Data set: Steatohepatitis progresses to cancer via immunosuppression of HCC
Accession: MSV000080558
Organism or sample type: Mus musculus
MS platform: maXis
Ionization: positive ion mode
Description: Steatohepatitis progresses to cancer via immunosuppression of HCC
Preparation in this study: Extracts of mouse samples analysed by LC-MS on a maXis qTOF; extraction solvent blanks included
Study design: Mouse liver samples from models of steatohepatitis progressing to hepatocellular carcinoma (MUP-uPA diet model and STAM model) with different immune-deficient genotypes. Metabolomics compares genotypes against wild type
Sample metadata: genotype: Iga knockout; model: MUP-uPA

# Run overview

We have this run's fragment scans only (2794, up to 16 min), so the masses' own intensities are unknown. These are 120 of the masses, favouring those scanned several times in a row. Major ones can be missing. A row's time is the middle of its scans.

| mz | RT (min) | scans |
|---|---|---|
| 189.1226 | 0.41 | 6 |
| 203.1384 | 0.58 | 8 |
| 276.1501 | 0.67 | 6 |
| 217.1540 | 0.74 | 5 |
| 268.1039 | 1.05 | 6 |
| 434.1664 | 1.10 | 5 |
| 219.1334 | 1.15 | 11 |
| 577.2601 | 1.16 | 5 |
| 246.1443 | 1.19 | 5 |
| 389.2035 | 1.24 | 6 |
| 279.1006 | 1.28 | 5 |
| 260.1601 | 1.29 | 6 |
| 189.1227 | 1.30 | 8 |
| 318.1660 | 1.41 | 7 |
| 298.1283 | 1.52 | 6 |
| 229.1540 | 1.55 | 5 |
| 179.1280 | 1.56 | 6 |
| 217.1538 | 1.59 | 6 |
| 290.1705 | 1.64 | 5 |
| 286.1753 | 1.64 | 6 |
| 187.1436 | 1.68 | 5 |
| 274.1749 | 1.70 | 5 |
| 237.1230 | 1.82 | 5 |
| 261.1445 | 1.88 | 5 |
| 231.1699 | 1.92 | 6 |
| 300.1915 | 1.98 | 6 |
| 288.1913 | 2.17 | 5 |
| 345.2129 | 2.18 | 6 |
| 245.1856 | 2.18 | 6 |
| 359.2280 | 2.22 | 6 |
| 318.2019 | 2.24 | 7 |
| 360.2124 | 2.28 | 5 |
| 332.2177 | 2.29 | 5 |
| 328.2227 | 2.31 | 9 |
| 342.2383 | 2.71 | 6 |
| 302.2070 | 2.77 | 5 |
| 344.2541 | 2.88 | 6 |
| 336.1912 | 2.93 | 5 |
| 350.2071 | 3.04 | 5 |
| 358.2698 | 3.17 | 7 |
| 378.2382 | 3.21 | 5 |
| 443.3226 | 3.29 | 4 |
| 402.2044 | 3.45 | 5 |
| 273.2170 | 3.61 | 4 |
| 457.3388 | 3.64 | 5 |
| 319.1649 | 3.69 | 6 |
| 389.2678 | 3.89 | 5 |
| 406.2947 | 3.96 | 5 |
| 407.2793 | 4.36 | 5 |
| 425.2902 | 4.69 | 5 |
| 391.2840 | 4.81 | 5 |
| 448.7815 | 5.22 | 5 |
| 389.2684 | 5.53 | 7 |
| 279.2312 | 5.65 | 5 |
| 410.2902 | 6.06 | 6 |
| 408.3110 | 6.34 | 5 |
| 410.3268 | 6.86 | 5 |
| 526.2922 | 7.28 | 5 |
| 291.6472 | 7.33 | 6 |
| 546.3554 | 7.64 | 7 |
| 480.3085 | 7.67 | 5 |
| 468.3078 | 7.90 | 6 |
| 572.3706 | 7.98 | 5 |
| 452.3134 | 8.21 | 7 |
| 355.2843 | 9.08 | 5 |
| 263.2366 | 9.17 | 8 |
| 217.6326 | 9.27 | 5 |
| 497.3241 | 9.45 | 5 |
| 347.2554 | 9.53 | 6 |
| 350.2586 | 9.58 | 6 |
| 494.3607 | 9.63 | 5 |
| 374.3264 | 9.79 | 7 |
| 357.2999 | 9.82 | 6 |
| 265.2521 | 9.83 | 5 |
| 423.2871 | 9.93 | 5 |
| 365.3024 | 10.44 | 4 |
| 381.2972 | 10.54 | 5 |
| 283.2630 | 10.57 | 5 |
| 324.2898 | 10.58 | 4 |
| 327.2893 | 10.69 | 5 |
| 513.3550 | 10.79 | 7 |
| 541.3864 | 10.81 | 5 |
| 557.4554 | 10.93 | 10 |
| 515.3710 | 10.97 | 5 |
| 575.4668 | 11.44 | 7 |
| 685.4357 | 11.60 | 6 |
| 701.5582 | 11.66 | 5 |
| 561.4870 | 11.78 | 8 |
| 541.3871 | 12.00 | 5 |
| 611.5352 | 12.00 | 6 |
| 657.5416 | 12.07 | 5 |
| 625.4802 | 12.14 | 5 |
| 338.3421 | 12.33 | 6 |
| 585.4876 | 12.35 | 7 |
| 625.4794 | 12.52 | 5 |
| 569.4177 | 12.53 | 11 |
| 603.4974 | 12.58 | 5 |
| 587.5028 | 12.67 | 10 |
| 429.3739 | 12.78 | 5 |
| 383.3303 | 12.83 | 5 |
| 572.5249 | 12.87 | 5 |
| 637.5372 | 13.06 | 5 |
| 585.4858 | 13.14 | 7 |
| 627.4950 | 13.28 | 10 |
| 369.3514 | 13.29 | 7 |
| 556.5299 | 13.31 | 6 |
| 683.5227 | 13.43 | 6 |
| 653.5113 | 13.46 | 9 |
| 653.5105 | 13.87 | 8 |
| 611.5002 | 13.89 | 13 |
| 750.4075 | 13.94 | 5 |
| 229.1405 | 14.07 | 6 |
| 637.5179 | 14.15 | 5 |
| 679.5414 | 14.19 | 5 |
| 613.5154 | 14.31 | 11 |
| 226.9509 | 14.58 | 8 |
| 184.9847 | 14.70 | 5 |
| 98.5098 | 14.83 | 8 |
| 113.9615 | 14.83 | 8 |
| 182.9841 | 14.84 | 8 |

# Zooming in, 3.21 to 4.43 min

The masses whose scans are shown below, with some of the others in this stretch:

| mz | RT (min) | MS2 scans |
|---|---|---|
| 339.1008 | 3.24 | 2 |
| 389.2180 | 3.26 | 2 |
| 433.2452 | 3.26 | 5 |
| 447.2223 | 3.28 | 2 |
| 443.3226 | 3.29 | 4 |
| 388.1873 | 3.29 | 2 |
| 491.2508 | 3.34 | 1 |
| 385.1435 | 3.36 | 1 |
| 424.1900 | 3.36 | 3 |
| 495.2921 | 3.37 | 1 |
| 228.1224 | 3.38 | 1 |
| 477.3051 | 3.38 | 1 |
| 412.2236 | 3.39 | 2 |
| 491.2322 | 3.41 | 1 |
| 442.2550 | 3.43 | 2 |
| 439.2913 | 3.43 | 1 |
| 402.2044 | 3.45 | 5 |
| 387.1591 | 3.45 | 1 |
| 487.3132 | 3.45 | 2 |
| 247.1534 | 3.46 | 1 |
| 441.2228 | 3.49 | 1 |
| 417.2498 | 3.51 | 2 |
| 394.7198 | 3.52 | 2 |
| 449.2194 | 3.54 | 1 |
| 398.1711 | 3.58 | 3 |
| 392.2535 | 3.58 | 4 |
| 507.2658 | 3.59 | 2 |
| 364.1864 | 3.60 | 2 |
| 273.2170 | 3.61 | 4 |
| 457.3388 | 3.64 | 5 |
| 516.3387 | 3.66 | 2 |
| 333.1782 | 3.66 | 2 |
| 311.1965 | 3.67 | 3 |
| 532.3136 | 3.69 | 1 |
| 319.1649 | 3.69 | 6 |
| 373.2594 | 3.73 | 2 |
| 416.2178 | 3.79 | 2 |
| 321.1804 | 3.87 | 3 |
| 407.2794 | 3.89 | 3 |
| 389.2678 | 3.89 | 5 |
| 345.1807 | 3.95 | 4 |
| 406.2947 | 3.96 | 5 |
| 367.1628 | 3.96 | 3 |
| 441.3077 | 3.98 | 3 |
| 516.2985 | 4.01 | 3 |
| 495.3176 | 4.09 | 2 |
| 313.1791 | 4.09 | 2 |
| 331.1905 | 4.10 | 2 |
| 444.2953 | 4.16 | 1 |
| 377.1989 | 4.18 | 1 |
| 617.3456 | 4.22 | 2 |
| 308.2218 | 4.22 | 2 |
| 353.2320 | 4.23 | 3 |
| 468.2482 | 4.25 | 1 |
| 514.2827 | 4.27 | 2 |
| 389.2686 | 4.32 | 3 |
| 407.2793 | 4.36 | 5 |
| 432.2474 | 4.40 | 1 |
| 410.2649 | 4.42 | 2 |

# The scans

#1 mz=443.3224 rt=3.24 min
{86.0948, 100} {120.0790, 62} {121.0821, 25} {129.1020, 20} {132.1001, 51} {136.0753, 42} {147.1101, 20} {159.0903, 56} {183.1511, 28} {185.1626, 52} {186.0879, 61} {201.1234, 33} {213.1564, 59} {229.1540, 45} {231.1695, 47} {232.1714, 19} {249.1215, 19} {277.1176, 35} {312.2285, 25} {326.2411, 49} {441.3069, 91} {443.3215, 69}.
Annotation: C22H43N4O5+; most likely C22H42N4O5 as [M+H]+. No structure assigned. A better scan would help confirm this.
Annotated peaks: 120.0790: C8H10N+; 129.1020: C6H13N2O+; 132.1001: C6H14NO2+; 136.0753: C8H10NO+; 159.0903: C10H11N2+; 185.1626: C10H21N2O+; 229.1540: C11H21N2O3+; 231.1695: C11H23N2O3+; 326.2411: C17H32N3O3+; 443.3215: C22H43N4O5+ (precursor)

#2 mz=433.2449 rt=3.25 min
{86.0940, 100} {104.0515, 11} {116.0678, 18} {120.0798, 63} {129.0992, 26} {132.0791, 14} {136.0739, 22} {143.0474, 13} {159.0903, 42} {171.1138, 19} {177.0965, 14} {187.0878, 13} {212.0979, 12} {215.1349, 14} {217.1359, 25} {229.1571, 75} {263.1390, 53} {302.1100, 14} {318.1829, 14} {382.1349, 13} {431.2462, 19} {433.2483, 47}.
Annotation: Ion formula probably C22H33N4O5+.

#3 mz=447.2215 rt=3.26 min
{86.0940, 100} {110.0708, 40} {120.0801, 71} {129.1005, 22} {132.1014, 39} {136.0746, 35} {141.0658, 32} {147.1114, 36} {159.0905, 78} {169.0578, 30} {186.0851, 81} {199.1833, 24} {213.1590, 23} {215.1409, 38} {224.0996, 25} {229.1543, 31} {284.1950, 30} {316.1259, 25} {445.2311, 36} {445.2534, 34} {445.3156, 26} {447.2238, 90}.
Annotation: By mass alone: 159.0905 C10H11N2+, 147.1114 C6H15N2O2+, 136.0746 C8H10NO+, 132.1014 C6H14NO2+, 120.0801 C8H10N+. Possible markers: 159.0905 (tryptophan immonium), 136.0746 (tyrosine immonium), 120.0801 (phenylalanine immonium).

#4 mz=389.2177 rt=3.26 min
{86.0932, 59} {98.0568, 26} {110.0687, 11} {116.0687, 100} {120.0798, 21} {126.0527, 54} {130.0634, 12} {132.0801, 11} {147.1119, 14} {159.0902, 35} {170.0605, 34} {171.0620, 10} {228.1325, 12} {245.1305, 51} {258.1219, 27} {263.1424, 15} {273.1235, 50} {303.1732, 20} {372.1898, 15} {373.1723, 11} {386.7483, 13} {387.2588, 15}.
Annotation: Ion formula probably C20H29N4O4+.
Annotated peaks: 120.0798: C8H10N+; 126.0527: C4H6N4O+•; 130.0634: C9H8N+; 132.0801: C9H10N+; 147.1119: C6H15N2O2+; 159.0902: C10H11N2+; 228.1325: C10H18N3O3+; 258.1219: C14H16N3O2+; 273.1235: C18H15N3+•; 372.1898: C20H26N3O4+ loss of NH3
Candidates for C20H28N4O4 [M+H]+, with the chance of each: CCC(C)C(NC(=O)C(Cc1c[nH]c2ccccc12)NC(=O)C(C)N)C(=O)O 0.05; CC(C)CC(NC(=O)C(N)Cc1c[nH]c2ccccc12)C(=O)NC(C)C(=O)O 0.04; CCC(C)C(NC(=O)C(C)NC(=O)C(N)Cc1c[nH]c2ccccc12)C(=O)O 0.03; other 0.88

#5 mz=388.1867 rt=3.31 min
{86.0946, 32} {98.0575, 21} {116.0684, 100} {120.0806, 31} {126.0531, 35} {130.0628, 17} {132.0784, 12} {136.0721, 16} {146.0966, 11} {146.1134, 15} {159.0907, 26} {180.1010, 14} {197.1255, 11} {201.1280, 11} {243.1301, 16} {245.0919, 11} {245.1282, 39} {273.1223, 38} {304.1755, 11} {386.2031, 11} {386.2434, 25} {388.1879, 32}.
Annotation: C20H26N3O5+; most likely C20H25N3O5 as [M+H]+. No structure assigned.

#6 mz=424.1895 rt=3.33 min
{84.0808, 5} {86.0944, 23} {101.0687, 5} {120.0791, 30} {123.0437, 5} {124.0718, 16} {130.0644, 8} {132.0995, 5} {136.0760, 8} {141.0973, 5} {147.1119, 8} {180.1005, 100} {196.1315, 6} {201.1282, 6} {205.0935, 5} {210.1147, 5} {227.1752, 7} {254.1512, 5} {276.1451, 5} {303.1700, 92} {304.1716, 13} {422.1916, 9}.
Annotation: By mass alone: 147.1119 C6H15N2O2+, 130.0644 C9H8N+.

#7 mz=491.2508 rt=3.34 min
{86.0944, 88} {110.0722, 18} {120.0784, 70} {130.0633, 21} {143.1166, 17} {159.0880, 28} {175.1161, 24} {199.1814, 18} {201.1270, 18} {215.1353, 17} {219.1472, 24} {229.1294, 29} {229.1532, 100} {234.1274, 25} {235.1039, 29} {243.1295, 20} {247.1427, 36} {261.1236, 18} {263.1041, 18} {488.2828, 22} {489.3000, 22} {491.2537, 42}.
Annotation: C24H35N4O7+; most likely C24H34N4O7 as [M+H]+. No structure assigned. A better scan would help confirm this.
Annotated peaks: 130.0633: C9H8N+; 143.1166: C7H15N2O+; 201.1270: C14H17O+; 219.1472: C13H19N2O+; 229.1532: C11H21N2O3+; 247.1427: C14H19N2O2+; 261.1236: C17H15N3+•; 263.1041: C18H15O2+
Candidates for C24H34N4O7 [M+H]+, with the chance of each: CCC(C)C(NC(=O)C1CCCN1C(=O)C(Cc1ccccc1)NC(=O)C(N)CC(=O)O)C(=O)O (in silico) 0.10; CC(C)CC(NC(=O)C1CCCN1C(=O)C(Cc1ccccc1)NC(=O)C(N)CC(=O)O)C(=O)O (in silico) 0.04; other 0.86

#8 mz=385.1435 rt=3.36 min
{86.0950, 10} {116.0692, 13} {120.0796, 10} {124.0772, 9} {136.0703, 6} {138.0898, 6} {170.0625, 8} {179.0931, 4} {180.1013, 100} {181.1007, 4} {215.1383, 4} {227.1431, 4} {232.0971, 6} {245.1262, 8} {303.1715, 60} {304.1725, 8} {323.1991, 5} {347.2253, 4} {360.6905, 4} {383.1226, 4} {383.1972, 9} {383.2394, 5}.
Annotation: Ion formula probably C17H25N2O6S+. A better scan would help confirm this.
Annotated peaks: 86.0950: C5H12N+; 116.0692: C5H10NO2+; 120.0796: C8H10N+; 138.0898: C8H12NO+; 170.0625: C8H12NOS+; 180.1013: C10H14NO2+; 245.1262: C14H17N2O2+

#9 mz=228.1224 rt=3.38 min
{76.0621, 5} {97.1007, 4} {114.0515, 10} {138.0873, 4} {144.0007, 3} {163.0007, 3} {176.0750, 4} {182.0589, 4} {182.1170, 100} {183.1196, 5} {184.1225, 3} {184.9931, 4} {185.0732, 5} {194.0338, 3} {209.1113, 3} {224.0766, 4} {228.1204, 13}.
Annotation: C11H18NO4+; most likely C11H17NO4 as [M+H]+. No structure assigned. Likely class: Carboxylic acids and derivatives.
Annotated peaks: 182.1170: C10H16NO2+ loss of CH2O2; 228.1204: C11H18NO4+ (precursor)

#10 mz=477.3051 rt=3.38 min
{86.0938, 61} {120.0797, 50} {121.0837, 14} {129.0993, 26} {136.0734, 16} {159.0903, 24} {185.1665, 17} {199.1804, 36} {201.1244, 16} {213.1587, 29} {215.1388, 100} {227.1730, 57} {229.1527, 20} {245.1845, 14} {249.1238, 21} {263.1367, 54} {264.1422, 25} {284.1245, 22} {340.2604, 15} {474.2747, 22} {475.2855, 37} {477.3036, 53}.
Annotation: C23H42N4NaO5+; most likely C23H42N4O5 as [M+Na]+. No structure assigned. This ion alone may not settle the call.
Annotated peaks: 120.0797: C8H10N+; 136.0734: C6H8N4+•; 159.0903: C10H11N2+; 213.1587: C11H21N2O2+; 215.1388: C13H20NaO+; 227.1730: C12H23N2O2+; 229.1527: C11H21N2O3+; 245.1845: C12H25N2O3+; 263.1367: C14H19N2O3+; 340.2604: C21H32N4+•; 477.3036: C23H42N4NaO5+ (precursor)

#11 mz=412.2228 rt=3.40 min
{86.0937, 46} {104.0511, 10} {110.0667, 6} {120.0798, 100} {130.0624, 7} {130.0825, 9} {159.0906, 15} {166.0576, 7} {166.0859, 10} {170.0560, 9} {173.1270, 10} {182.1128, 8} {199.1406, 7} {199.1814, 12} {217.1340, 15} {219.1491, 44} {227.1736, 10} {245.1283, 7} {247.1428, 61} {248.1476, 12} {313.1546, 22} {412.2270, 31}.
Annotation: C23H30N3O4+; most likely C23H29N3O4 as [M+H]+. No structure assigned.
Annotated peaks: 120.0798: C8H10N+; 159.0906: C10H11N2+; 166.0859: C9H12NO2+; 173.1270: C8H17N2O2+; 182.1128: C5H16N3O4+; 227.1736: C12H23N2O2+; 247.1428: C14H19N2O2+; 313.1546: C21H19N3+•
Candidates for C23H29N3O4 [M+H]+, with the chance of each: Phe-Val-Phe, CC(C)C(NC(=O)C(N)Cc1ccccc1)C(=O)NC(Cc1ccccc1)C(=O)O 0.38; Val-Phe-Phe, CC(C)C(N)C(=O)NC(Cc1ccccc1)C(=O)NC(Cc1ccccc1)C(=O)O 0.08; CCCC(NC(=O)C(N)Cc1ccccc1)C(=O)NC(Cc1ccccc1)C(=O)O (in silico) 0.03; other 0.51

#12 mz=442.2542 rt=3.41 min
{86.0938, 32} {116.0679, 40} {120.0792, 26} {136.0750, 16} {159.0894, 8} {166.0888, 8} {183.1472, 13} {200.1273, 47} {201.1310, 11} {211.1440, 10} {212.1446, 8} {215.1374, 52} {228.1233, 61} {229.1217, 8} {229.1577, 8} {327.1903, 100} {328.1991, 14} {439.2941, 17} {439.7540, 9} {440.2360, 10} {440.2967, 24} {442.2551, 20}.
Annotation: [M+H]+ of C21H35N3O7; a weak lead is COC(=O)CCC(=O)NC(CC(C)C)C(=O)NC(C(=O)N1CCCC1C(=O)O)C(C)C or something close to it. Likely class: Carboxylic acids and derivatives.
Annotated peaks: 120.0792: C8H10N+; 136.0750: C8H10NO+; 183.1472: C10H19N2O+; 200.1273: C10H18NO3+; 215.1374: C10H19N2O3+; 228.1233: C14H16N2O+•; 229.1217: C15H17O2+; 229.1577: C16H21O+; 327.1903: C16H27N2O5+; 328.1991: C19H26N3O2+; 442.2551: C21H36N3O7+ (precursor)
Candidates for C21H35N3O7 [M+H]+, with the chance of each: COC(=O)CCC(=O)NC(CC(C)C)C(=O)NC(C(=O)N1CCCC1C(=O)O)C(C)C 0.11; CC(C)CC(NC(=O)CCCC(=O)O)C(=O)NC(C(=O)N1CCCC1C(=O)O)C(C)C (in silico) 0.03; other 0.86

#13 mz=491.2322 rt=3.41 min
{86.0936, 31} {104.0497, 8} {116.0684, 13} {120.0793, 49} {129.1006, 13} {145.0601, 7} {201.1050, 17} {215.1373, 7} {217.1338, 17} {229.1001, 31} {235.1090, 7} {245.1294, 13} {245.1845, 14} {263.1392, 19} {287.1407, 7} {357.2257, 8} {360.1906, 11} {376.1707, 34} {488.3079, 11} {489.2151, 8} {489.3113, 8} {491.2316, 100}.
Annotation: C24H35N4O5S+; most likely C24H34N4O5S as [M+H]+. No structure assigned. Likely class: Polypeptides.
Annotated peaks: 104.0497: C7H6N+; 120.0793: C8H10N+; 129.1006: C6H13N2O+; 145.0601: C5H9N2O3+; 201.1050: C9H17N2OS+; 215.1373: C10H19N2O3+; 229.1001: C18H13+; 235.1090: C9H19N2O3S+; 245.1294: C11H21N2O2S+; 245.1845: C12H25N2O3+; 263.1392: C17H17N3+•; 357.2257: C20H29N4O2+; 491.2316: C24H35N4O5S+ (precursor)
Candidates for C24H34N4O5S [M+H]+, with the chance of each: CSCCC(N)C(=O)N1CCCC1C(=O)NC(Cc1ccccc1)C(=O)N1CCCC1C(=O)O (in silico) 0.22; other 0.78

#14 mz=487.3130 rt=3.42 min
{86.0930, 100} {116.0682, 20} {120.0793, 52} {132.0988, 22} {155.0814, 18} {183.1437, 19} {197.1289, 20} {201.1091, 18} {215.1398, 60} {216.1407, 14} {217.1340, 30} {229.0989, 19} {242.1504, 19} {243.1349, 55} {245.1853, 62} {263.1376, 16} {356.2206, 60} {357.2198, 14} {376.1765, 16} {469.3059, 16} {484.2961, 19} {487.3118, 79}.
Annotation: C23H43N4O7+; most likely C23H42N4O7 as [M+H]+. No structure assigned. A better scan would help confirm this.
Annotated peaks: 120.0793: C8H10N+; 155.0814: C7H11N2O2+; 215.1398: C13H17N3+•; 229.0989: C18H13+; 243.1349: C14H17N3O+•; 245.1853: C12H25N2O3+; 263.1376: C14H19N2O3+; 356.2206: C22H30NO3+; 487.3118: C23H43N4O7+ (precursor)

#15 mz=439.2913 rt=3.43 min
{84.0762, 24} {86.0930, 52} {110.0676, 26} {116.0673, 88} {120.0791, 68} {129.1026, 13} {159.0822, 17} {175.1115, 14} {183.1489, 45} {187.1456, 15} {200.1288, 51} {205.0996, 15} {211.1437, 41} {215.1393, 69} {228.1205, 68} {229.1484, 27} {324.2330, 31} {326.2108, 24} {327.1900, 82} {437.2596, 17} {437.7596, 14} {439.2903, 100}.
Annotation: Ion formula probably C22H39N4O5+. A better scan would help confirm this.

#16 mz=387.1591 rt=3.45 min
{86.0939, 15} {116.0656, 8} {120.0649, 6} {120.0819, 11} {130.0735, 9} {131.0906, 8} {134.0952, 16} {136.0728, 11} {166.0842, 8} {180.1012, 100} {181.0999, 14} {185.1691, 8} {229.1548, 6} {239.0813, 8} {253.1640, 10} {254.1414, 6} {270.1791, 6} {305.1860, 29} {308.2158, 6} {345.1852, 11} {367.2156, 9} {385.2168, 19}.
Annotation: By mass alone: 134.0952 C9H12N+, 120.0649 C4H10NO3+.

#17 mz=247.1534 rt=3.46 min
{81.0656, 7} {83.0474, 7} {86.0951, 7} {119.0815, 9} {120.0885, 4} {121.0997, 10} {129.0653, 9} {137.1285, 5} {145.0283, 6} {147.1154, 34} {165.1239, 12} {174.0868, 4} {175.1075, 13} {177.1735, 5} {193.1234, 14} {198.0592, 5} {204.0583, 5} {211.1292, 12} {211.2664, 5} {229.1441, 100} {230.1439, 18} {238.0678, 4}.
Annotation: The ion is C12H23O5+. This ion alone may not settle the call.

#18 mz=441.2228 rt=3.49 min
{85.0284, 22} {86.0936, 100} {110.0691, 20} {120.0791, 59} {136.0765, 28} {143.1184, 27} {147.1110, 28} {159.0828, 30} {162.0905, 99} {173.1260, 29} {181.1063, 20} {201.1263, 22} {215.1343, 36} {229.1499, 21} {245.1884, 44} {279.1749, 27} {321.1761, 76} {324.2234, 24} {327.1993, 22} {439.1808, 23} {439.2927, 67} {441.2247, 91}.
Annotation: By mass alone: 85.0284 C4H5O2+.

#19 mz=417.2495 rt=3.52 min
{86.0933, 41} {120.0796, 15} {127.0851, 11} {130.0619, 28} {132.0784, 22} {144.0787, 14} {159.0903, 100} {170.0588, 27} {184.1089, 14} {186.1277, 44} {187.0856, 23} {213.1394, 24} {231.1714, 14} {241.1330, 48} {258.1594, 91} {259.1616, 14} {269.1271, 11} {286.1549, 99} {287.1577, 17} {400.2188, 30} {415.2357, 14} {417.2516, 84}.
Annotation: By mass alone: 159.0903 C10H11N2+, 120.0796 C8H10N+. Possible markers: 159.0903 (tryptophan immonium), 120.0796 (phenylalanine immonium).

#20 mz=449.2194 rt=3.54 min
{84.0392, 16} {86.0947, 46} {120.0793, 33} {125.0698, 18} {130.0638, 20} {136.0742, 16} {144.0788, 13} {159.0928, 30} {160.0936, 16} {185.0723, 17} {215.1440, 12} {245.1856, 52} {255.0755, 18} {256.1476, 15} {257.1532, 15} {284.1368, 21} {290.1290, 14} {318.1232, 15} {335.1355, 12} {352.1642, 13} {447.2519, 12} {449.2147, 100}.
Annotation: By mass alone: 130.0638 C9H8N+, 120.0793 C8H10N+. Possible markers: 130.0638 (indole methylene), 120.0793 (phenylalanine immonium).

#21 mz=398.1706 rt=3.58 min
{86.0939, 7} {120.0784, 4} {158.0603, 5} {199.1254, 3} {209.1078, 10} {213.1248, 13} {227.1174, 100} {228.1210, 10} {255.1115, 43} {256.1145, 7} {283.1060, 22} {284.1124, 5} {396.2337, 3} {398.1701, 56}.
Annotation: C21H24N3O5+; most likely C21H23N3O5 as [M+H]+. No structure assigned.

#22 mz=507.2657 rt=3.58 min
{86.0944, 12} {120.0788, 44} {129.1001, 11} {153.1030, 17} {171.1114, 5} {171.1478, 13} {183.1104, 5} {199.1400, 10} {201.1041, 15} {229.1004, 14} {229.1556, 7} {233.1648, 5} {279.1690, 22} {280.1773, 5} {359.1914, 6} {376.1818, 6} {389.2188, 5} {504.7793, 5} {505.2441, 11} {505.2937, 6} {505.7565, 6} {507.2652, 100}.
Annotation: By mass alone: 171.1478 C9H19N2O+.

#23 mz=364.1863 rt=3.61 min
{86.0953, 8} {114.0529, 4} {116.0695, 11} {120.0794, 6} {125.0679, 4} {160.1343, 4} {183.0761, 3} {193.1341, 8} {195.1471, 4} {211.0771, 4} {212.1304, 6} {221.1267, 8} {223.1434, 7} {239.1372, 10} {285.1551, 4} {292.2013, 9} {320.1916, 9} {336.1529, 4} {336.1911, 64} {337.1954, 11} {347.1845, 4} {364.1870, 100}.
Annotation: By mass alone: 120.0794 C8H10N+, 116.0695 C5H10NO2+, 86.0953 C5H12N+.

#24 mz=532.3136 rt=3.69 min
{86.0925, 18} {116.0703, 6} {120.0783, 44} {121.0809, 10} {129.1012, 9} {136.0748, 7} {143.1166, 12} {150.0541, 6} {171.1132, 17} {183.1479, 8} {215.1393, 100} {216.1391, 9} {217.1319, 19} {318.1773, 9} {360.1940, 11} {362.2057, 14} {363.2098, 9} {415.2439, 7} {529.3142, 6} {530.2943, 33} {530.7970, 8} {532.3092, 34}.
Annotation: By mass alone: 143.1166 C7H15N2O+, 136.0748 C8H10NO+, 129.1012 C6H13N2O+, 116.0703 C5H10NO2+.

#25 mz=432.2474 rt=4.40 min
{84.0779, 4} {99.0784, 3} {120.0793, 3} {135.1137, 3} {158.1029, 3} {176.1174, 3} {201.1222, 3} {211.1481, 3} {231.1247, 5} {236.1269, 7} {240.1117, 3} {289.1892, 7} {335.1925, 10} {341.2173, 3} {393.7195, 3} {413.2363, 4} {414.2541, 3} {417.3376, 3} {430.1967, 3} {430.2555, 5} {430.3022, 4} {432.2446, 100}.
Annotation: C21H35N3NaO5+; most likely C21H35N3O5 as [M+Na]+. No structure assigned. Likely class: Carboxylic acids and derivatives. This ion alone may not settle the call.
Annotated peaks: 120.0793: C8H10N+; 176.1174: C10H14N3+; 201.1222: C9H17N2O3+; 231.1247: C14H17NO2+•; 236.1269: C13H18NO3+; 289.1892: C17H25N2O2+; 335.1925: C16H28N2NaO4+ loss of C5H7NO; 341.2173: C19H30N2NaO2+ loss of C2H5NO3; 432.2446: C21H35N3NaO5+ (precursor)

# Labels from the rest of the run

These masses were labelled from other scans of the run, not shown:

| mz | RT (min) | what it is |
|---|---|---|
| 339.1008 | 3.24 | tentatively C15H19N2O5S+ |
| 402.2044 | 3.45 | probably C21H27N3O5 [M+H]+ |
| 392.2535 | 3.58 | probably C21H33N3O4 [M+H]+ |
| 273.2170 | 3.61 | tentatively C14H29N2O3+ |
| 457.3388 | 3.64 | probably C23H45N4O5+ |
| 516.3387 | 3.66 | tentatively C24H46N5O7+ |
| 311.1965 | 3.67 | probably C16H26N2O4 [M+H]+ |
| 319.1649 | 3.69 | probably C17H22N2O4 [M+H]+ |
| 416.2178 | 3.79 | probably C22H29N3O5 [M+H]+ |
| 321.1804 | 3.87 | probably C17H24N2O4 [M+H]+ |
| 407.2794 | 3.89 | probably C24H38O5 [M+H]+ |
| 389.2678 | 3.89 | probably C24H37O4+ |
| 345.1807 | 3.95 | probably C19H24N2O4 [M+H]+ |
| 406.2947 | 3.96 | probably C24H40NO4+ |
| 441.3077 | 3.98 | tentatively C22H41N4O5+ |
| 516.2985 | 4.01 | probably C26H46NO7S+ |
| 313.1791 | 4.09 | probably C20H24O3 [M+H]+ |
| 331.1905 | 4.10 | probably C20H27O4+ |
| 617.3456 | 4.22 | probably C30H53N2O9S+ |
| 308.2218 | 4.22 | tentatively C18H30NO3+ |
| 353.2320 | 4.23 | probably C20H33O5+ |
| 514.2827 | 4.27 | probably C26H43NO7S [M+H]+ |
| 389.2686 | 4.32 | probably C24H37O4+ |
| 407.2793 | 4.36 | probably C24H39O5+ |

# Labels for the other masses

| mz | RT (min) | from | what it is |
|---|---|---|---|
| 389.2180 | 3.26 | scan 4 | tentatively C20H29N4O4+ |
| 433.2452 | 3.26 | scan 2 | tentatively C22H33N4O5+ |
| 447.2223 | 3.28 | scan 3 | not assigned |
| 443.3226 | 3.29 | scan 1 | probably C22H42N4O5 [M+H]+ |
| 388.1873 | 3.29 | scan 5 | probably C20H25N3O5 [M+H]+ |
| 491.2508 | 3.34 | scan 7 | probably C24H34N4O7 [M+H]+ |
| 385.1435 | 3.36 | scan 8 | tentatively C17H25N2O6S+ |
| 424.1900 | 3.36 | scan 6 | not assigned |
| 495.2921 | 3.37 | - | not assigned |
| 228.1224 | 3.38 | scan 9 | probably C11H17NO4 [M+H]+ |
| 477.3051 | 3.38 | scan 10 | probably C23H42N4O5 [M+Na]+ |
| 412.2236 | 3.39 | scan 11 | probably C23H29N3O4 [M+H]+ |
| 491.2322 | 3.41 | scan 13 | probably C24H34N4O5S [M+H]+ |
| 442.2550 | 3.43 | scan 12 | tentatively COC(=O)CCC(=O)NC(CC(C)C)C(=O)NC(C(=O)N1CCCC1C(=O)O)C(C)C or an isomer, C21H35N3O7 [M+H]+ |
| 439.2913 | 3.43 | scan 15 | tentatively C22H39N4O5+ |
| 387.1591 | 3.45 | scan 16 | not assigned |
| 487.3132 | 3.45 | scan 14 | probably C23H42N4O7 [M+H]+ |
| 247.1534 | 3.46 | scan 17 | probably C12H23O5+ |
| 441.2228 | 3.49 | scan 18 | not assigned |
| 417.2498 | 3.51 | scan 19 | not assigned |
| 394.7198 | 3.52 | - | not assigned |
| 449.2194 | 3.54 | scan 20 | not assigned |
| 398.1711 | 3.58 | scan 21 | probably C21H23N3O5 [M+H]+ |
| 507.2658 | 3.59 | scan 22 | not assigned |
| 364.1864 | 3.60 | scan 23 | not assigned |
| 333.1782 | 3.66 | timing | probably [M+Na]+ of the molecule that gives 311.1965 (C16H26N2O4) |
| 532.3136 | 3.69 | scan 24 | not assigned |
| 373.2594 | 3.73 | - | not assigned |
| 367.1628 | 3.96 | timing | probably [M+Na]+ of the molecule that gives 345.1807 (C19H24N2O4) |
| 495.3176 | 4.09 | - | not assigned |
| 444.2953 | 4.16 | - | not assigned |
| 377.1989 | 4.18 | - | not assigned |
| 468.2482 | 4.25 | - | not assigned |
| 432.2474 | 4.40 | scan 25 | probably C21H35N3O5 [M+Na]+ |
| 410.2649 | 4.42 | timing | probably [M+H]+ of the molecule that gives 432.2474 (C21H35N3O5) |

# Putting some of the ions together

- At 3.67 min, 2 masses probably come from one molecule, C16H26N2O4: 311.1965 [M+H]+ and 333.1782 [M+Na]+.
- At 3.95 min, 2 masses probably come from one molecule, C19H24N2O4: 345.1807 [M+H]+ and 367.1628 [M+Na]+.
- At 4.40 min, 2 masses probably come from one molecule, C21H35N3O5: 432.2474 [M+Na]+ and 410.2649 [M+H]+.